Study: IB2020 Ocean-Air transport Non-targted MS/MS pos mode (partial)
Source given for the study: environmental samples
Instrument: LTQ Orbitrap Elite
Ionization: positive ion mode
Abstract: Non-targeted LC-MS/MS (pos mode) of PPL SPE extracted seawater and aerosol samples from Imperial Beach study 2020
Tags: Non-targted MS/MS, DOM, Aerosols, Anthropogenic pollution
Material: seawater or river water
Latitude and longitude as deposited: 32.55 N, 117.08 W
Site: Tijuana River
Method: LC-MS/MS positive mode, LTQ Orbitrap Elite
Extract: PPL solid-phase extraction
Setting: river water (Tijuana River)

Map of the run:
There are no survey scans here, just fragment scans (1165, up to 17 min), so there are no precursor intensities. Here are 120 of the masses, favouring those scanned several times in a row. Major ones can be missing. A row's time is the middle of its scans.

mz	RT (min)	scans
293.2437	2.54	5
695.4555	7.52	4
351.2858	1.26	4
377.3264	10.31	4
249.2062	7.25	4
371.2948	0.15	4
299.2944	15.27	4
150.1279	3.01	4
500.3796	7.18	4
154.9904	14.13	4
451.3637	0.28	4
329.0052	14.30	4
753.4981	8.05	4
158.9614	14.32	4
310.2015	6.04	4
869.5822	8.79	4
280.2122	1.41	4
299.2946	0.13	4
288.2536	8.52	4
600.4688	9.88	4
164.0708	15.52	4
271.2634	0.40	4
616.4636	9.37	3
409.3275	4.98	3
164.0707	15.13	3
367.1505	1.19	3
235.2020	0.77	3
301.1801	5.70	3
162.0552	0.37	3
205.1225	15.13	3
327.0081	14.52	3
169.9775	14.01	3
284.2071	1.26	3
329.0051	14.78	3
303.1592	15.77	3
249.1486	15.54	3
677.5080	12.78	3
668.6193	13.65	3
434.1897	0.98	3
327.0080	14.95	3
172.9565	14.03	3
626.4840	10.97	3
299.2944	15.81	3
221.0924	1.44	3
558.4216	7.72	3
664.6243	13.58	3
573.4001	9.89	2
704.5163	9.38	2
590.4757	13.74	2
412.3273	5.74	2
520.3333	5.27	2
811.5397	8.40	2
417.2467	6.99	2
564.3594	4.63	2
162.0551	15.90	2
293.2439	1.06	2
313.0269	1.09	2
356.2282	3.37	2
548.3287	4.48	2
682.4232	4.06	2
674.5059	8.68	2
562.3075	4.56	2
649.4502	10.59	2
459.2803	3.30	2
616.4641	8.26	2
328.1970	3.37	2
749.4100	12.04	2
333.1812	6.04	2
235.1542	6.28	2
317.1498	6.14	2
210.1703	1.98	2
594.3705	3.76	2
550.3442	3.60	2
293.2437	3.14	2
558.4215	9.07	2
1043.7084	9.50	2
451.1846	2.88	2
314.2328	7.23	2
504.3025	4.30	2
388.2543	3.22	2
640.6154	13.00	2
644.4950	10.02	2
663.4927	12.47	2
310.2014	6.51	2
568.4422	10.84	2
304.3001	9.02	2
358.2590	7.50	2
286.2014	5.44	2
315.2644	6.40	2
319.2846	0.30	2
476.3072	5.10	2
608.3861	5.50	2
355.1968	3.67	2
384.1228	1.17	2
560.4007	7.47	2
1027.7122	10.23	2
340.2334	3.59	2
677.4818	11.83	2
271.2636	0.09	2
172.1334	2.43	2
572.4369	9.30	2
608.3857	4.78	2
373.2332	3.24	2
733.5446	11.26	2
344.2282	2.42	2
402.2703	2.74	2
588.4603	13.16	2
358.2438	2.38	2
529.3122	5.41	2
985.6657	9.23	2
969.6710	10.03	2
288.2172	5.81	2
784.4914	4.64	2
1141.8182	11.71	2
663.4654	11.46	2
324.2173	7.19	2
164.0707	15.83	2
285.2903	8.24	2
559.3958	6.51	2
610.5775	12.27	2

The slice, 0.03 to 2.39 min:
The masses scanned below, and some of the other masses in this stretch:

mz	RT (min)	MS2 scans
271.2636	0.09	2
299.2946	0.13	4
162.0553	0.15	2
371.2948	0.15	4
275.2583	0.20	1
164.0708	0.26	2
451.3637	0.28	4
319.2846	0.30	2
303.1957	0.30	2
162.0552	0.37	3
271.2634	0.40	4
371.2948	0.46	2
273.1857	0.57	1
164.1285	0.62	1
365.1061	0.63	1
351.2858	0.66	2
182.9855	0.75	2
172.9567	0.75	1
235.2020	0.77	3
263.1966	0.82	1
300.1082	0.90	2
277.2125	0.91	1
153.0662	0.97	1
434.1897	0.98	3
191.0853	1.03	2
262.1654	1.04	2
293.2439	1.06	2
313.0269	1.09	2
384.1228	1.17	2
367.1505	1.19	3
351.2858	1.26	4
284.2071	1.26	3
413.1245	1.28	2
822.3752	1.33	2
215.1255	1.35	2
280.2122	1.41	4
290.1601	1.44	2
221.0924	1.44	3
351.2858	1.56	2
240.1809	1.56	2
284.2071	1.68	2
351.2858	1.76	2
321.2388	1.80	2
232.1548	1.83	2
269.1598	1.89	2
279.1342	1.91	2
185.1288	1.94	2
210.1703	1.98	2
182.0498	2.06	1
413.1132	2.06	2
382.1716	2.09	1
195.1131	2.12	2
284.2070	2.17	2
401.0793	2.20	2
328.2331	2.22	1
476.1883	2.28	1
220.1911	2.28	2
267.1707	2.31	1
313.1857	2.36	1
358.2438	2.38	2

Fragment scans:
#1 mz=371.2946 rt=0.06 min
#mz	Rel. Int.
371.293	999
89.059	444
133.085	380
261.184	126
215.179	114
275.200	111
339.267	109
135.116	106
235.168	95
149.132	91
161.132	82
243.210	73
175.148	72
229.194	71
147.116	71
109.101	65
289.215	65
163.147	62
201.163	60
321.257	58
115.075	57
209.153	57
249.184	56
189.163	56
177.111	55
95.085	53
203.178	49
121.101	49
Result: Likely Methyl Deoxycholate, COC(=O)CCC(C)C1CCC2C3CCC4CC(O)CCC4(C)C3CC(O)C12C or a close isomer (C25H42O4, [M+H-2H2O]+). Likely class: Steroids and steroid derivatives.
Candidates for C25H42O4 [M+H-2H2O]+, with the chance of each:
- 0.12 Methyl Deoxycholate, COC(=O)CCC(C)C1CCC2C3CCC4CC(O)CCC4(C)C3CC(O)C12C
- 0.04 COC(=O)CCC(C)C1CCC2C3C(O)CC4CC(O)CCC4(C)C3CCC12C
- 0.84 something else
Assigned peaks:
- 371.293 precursor
- 339.267 C24H35O+ (CH4O lost)
- 321.257 C24H33+
- 289.215 C19H29O2+ (C6H10 lost)
- 275.200 C18H27O2+ (C7H12 lost)
- 261.184 C17H25O2+ (C8H14 lost)
- 249.184 C16H25O2+ (C9H14 lost)
- 243.210 C18H27+ (C7H12O2 lost)
- 235.168 C15H23O2+ (C10H16 lost)
- 229.194 C17H25+ (C8H14O2 lost)
- 215.179 C16H23+ (C9H16O2 lost)
- 209.153 C13H21O2+ (C12H18 lost)
- 203.178 C15H23+ (C10H16O2 lost)
- 201.163 C15H21+ (C10H18O2 lost)
- 189.163 C14H21+ (C11H18O2 lost)
- 175.148 C13H19+ (C12H20O2 lost)
- 163.147 C12H19+
- 161.132 C12H17+
- 149.132 C11H17+
- 147.116 C11H15+
- 135.116 C10H15+
- 121.101 C9H13+
- 115.075 C6H11O2+
- 109.101 C8H13+
- 95.085 C7H11+

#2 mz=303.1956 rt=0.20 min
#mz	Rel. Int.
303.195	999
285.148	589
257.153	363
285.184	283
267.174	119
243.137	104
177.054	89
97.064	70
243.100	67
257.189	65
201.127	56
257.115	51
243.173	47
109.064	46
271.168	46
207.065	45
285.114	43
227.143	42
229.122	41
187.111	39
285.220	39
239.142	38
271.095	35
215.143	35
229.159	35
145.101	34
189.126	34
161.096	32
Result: Composition C19H27O3+; not identified further.
Candidates for C19H26O3 [M+H]+, with the chance of each:
- 0.05 formestane, CC12CCC3C(CCC4=C(O)C(=O)CCC43C)C1CCC2=O
- 0.05 9alpha-hydroxy-androst-4-ene-3,17-dione, CC12CCC3(O)C(CCC4=CC(=O)CCC43C)C1CCC2=O
- 0.04 CC12CCC3C(CC=C4CC(=O)CCC43C)C1CC(O)C2=O
- 0.03 CC12CCC3C(CCC4=CC(=O)CCC43C)C1CC(=O)OC2
- 0.83 something else
Assigned peaks:
- 303.195 precursor
- 285.184 C19H25O2+ (H2O lost)
- 271.168 C18H23O2+ (CH4O lost)
- 267.174 C19H23O+ (2 H2O lost)
- 257.189 C18H25O+ (CH2O2 lost)
- 257.153 C17H21O2+ (C2H6O lost)
- 243.173 C17H23O+ (C2H4O2 lost)
- 243.137 C16H19O2+ (C3H8O lost)
- 239.142 C17H19O+
- 229.122 C15H17O2+ (C4H10O lost)
- 227.143 C16H19O+ (C3H8O2 lost)
- 215.143 C15H19O+ (C4H8O2 lost)
- 201.127 C14H17O+ (C5H10O2 lost)
- 189.126 C13H17O+ (C6H10O2 lost)
- 187.111 C13H15O+ (C6H12O2 lost)
- 177.054 C10H9O3+ (C9H18 lost)
- 161.096 C11H13O+ (C8H14O2 lost)
- 145.101 C11H13+ (C8H14O3 lost)
- 109.064 C7H9O+ (C12H18O2 lost)
- 97.064 C6H9O+

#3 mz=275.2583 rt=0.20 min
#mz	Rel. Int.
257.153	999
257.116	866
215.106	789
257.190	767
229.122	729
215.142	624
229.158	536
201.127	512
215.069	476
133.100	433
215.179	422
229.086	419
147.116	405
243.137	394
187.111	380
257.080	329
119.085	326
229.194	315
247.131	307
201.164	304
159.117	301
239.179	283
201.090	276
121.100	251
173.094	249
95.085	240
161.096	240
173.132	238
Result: Tentative composition C16H35O3+. This spectrum alone may not be enough to confirm it.

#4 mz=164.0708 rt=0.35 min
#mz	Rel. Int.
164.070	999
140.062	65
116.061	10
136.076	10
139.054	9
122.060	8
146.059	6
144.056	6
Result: Tentative composition C9H10NO2+.

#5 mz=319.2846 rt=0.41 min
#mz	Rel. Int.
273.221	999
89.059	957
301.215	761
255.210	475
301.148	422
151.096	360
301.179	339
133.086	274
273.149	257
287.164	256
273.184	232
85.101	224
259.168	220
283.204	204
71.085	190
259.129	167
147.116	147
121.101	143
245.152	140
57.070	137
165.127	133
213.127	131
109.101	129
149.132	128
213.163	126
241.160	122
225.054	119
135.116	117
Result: Composition C18H39O4+; not identified further.

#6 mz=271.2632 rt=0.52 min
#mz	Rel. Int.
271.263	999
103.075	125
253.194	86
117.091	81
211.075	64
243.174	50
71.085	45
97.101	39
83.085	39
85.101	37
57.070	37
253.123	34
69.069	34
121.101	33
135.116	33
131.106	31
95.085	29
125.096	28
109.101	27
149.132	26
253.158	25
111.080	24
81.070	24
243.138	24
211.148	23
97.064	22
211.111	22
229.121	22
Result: C17H35O2+; most likely C17H34O2 as [M+H]+. No structure assigned.
Candidates for C17H34O2 [M+H]+, with the chance of each:
- 0.13 Methyl hexadecanoate, CCCCCCCCCCCCCCCC(=O)OC
- 0.87 something else
Assigned peaks:
- 271.263 precursor
- 149.132 C11H17+
- 135.116 C10H15+
- 131.106 C7H15O2+ (C10H20 lost)
- 125.096 C8H13O+
- 121.101 C9H13+
- 117.091 C6H13O2+ (C11H22 lost)
- 111.080 C7H11O+
- 109.101 C8H13+
- 103.075 C5H11O2+ (C12H24 lost)
- 97.101 C7H13+ (C10H22O2 lost)
- 97.064 C6H9O+
- 95.085 C7H11+
- 85.101 C6H13+ (C11H22O2 lost)
- 83.085 C6H11+ (C11H24O2 lost)
- 81.070 C6H9+
- 71.085 C5H11+
- 69.069 C5H9+
- 57.070 C4H9+

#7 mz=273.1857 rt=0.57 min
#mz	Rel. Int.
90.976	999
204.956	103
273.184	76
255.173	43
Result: Tentative composition C18H25O2+. This scan alone may not settle the call. Some main peaks are unassigned, so the spectrum may be mixed.

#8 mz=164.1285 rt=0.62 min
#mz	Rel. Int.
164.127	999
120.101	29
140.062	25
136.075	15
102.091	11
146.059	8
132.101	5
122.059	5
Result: [M]+ of C7H18NO3, probably tris(2-hydroxyethyl)-methylazanium, C[N+](CCO)(CCO)CCO.

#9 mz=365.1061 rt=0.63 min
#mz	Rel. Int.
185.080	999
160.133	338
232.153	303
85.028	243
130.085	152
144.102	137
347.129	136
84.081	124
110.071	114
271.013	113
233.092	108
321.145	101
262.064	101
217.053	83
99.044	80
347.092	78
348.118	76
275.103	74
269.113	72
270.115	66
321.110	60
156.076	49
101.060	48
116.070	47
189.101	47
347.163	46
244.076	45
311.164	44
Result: Fragments with one fitting formula: 160.133 C8H18NO2+, 130.085 C6H12NO2+, 99.044 C5H7O2+, 85.028 C4H5O2+, 84.081 C5H10N+. Formula: undetermined. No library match.

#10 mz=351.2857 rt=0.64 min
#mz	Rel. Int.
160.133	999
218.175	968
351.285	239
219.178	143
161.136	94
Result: [M+H]+ of C17H38N2O5; best candidate, uncertain: CC(O)COC(C)CN(CCN(CC(C)O)CC(C)O)CC(C)O.
Candidates for C17H38N2O5 [M+H]+, with the chance of each:
- 0.62 CC(O)COC(C)CN(CCN(CC(C)O)CC(C)O)CC(C)O
- 0.38 something else
Assigned peaks:
- 351.285 precursor
- 218.175 C11H24NO3+ (C6H15NO2 lost)
- 160.133 C8H18NO2+ (C9H21NO3 lost)

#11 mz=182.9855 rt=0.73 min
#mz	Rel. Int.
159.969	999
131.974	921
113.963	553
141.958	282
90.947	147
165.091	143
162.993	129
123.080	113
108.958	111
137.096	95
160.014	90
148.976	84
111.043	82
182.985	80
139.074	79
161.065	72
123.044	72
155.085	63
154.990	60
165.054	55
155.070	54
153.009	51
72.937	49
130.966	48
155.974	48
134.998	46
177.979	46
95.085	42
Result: Likely inorganic or metal-containing ion. This scan alone may not settle the call.

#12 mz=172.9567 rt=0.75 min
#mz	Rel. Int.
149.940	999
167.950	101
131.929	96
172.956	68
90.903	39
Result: Likely inorganic or metal-containing ion.

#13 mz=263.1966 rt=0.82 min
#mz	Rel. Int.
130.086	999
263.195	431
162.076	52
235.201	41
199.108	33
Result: Tentative composition C12H27N2O4+. Another ion of the same compound would help confirm this.
Assigned peaks:
- 263.195 precursor
- 235.201 C11H27N2O3+ (CO lost)
- 162.076 C6H12NO4+ (C6H15N lost)
- 130.086 C6H12NO2+ (C6H15NO2 lost)

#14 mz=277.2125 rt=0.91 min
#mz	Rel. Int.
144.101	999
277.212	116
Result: C13H29N2O4+; most likely C13H28N2O4 as [M+H]+. No structure assigned.
Assigned peaks:
- 277.212 precursor
- 144.101 C7H14NO2+ (C6H15NO2 lost)

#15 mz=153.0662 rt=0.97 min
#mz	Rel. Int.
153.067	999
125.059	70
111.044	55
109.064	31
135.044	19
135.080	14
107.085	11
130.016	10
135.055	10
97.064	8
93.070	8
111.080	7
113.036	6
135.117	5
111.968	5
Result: Precursor loses H2O to 135.055. Tentative formulas, best first: C7H9N2O2+ 0.90. If right, neutral C7H8N2O2, [M+H]+. Under C7H9N2O2+: assigned product ions: 135.055 C7H7N2O+, 111.044 C6H7O2+, 97.064 C6H9O+. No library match.

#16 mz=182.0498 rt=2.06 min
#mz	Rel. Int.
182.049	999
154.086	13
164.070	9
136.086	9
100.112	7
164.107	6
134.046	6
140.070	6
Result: Tentative composition C6H8N5S+. This spectrum alone may not be enough to confirm it.

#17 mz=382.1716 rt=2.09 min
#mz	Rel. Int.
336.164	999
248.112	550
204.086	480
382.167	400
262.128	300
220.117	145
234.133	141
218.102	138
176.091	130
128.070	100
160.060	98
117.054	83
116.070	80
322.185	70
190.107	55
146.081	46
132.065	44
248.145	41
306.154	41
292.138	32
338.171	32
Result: Composition C15H28NO10+; not identified further.
Assigned peaks:
- 382.167 precursor
- 336.164 C14H26NO8+ (CH2O2 lost)
- 306.154 C13H24NO7+ (C2H4O3 lost)
- 262.128 C11H20NO6+ (C4H8O4 lost)
- 248.112 C10H18NO6+ (C5H10O4 lost)
- 234.133 C10H20NO5+ (C5H8O5 lost)
- 220.117 C9H18NO5+ (C6H10O5 lost)
- 218.102 C9H16NO5+ (C6H12O5 lost)
- 204.086 C8H14NO5+ (C7H14O5 lost)
- 190.107 C8H16NO4+ (C7H12O6 lost)
- 176.091 C7H14NO4+
- 160.060 C6H10NO4+
- 146.081 C6H12NO3+
- 132.065 C5H10NO3+
- 128.070 C6H10NO2+
- 117.054 C5H9O3+
- 116.070 C5H10NO2+

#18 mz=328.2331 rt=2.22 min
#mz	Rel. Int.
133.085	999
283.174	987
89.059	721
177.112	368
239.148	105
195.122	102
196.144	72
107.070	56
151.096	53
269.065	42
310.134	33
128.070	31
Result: C14H34NO7+; most likely C14H30O7 as [M+NH4]+. No structure assigned.
Candidates for C14H30O7 [M+NH4]+, with the chance of each:
- 0.61 CCOCCOCCOCCOCCOCCOCCO
- 0.39 something else
Assigned peaks:
- 283.174 C12H27O7+ (C2H7N lost)
- 239.148 C10H23O6+ (C4H11NO lost)
- 195.122 C8H19O5+ (C6H15NO2 lost)
- 177.112 C8H17O4+
- 151.096 C6H15O4+ (C8H19NO3 lost)
- 133.085 C6H13O3+
- 107.070 C4H11O3+
- 89.059 C4H9O2+

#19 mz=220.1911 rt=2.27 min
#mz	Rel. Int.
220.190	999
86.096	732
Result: C11H26NO3+; most likely C11H25NO3 as [M+H]+. No structure assigned.
Assigned peaks:
- 220.190 precursor
- 86.096 C5H12N+ (C6H14O3 lost)

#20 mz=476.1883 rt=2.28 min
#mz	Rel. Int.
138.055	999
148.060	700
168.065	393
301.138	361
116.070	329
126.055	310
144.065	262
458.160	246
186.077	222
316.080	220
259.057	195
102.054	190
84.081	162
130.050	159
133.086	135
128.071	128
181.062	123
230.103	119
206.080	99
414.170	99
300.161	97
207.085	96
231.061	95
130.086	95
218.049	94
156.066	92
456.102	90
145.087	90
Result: [M+H]+ of C19H29N3O11. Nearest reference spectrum (anNAM)-Ae, CC(=O)NC1C2OCC(O2)C(O)C1OC(C)C(=O)NC(C)C(=O)NC(CCC(=O)O)C(=O)O; the fit is partial, so an isomer is as likely.
Assigned peaks:
- 301.138 C13H21N2O6+ (C6H9NO5 lost)
- 168.065 C8H10NO3+
- 148.060 C5H10NO4+
- 144.065 C6H10NO3+
- 138.055 C7H8NO2+
- 130.050 C5H8NO3+
- 126.055 C6H8NO2+
- 116.070 C5H10NO2+
- 102.054 C4H8NO2+
- 84.081 C5H10N+

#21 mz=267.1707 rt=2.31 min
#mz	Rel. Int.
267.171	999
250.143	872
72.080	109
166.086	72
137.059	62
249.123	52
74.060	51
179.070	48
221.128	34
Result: [M+H]+ of C14H22N2O3; best candidate, uncertain: COc1cc(CCC(=O)NCCCCN)ccc1O.
Candidates for C14H22N2O3 [M+H]+, with the chance of each:
- 0.70 COc1cc(CCC(=O)NCCCCN)ccc1O
- 0.30 something else
Assigned peaks:
- 267.171 precursor
- 250.143 C14H20NO3+ (NH3 lost)
- 179.070 C10H11O3+ (C4H12N2 lost)
- 166.086 C9H12NO2+ (C5H11NO lost)
- 137.059 C8H9O2+ (C6H14N2O lost)
- 74.060 C3H8NO+ (C11H15NO2 lost)
- 72.080 C4H10N+ (C10H13NO3 lost)

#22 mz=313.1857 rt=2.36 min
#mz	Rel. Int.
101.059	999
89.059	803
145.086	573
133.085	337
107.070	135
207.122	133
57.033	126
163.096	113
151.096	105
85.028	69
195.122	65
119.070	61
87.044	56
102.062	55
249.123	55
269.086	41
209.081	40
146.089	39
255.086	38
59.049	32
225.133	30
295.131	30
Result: C13H29O8+; most likely C13H28O8 as [M+H]+. No structure assigned.
Assigned peaks:
- 207.122 C9H19O5+ (C4H10O3 lost)
- 195.122 C8H19O5+ (C5H10O3 lost)
- 163.096 C7H15O4+ (C6H14O4 lost)
- 151.096 C6H15O4+ (C7H14O4 lost)
- 145.086 C7H13O3+
- 133.085 C6H13O3+ (C7H16O5 lost)
- 119.070 C5H11O3+ (C8H18O5 lost)
- 107.070 C4H11O3+
- 101.059 C5H9O2+
- 89.059 C4H9O2+
- 87.044 C4H7O2+
- 85.028 C4H5O2+
- 57.033 C3H5O+

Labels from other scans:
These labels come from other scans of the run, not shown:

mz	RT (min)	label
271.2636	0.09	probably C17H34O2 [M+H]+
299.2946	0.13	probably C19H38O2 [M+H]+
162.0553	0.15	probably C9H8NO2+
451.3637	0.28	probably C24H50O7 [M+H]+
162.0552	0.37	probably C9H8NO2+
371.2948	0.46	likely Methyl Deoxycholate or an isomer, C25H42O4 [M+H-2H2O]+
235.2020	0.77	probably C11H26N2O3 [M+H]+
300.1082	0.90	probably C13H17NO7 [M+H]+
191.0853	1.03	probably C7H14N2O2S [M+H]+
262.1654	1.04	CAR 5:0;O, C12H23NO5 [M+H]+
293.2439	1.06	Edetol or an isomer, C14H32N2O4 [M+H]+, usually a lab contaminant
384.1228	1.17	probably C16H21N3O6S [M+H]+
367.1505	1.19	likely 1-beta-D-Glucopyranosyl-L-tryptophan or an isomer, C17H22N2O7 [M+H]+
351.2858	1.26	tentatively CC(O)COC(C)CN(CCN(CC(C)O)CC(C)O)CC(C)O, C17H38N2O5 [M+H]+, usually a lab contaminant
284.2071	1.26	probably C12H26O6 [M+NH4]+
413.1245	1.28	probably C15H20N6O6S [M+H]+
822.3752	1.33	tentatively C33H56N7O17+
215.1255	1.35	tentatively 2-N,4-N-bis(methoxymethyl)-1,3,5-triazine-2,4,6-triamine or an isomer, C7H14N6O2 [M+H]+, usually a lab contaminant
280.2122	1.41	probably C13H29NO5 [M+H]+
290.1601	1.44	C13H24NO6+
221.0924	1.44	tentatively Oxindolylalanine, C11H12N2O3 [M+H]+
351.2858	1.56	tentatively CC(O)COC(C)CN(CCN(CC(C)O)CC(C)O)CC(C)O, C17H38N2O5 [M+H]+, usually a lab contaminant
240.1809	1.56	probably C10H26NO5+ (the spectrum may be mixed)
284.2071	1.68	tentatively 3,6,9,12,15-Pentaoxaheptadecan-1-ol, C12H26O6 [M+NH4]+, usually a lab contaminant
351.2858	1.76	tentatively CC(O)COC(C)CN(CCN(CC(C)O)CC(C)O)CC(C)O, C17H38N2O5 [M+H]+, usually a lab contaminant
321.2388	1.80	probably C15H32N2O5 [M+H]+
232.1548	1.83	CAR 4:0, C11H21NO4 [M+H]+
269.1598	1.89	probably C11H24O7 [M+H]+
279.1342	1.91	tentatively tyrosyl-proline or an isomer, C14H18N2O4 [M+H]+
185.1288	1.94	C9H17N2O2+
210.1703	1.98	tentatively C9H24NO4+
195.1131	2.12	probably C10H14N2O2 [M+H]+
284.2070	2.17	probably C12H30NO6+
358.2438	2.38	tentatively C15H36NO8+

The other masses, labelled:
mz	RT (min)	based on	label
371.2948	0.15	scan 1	likely Methyl Deoxycholate or an isomer, C25H42O4 [M+H-2H2O]+
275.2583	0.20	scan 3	tentatively C16H35O3+
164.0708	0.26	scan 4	tentatively C9H10NO2+
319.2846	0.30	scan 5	probably C18H39O4+
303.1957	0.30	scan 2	C19H27O3+
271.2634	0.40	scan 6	probably C17H34O2 [M+H]+
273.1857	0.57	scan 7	tentatively C18H25O2+ (the spectrum may be mixed)
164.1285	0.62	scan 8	likely tris(2-hydroxyethyl)-methylazanium, C7H18NO3 [M]+, usually a lab contaminant
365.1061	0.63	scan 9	not assigned
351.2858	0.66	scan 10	tentatively CC(O)COC(C)CN(CCN(CC(C)O)CC(C)O)CC(C)O, C17H38N2O5 [M+H]+, usually a lab contaminant
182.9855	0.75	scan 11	probably an inorganic or metal-containing ion
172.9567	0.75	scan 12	probably an inorganic or metal-containing ion
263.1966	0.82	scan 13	tentatively C12H27N2O4+
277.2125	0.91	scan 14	probably C13H28N2O4 [M+H]+
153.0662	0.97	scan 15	not assigned
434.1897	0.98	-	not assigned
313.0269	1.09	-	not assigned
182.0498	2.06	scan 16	tentatively C6H8N5S+
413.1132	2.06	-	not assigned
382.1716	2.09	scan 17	C15H28NO10+
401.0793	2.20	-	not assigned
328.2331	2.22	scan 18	probably C14H30O7 [M+NH4]+
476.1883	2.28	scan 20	tentatively (anNAM)-Ae or an isomer, C19H29N3O11 [M+H]+
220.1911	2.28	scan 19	probably C11H25NO3 [M+H]+
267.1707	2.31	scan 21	tentatively COc1cc(CCC(=O)NCCCCN)ccc1O, C14H22N2O3 [M+H]+
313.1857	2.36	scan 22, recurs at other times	probably C13H28O8 [M+H]+ (perhaps background, or a peak's tail)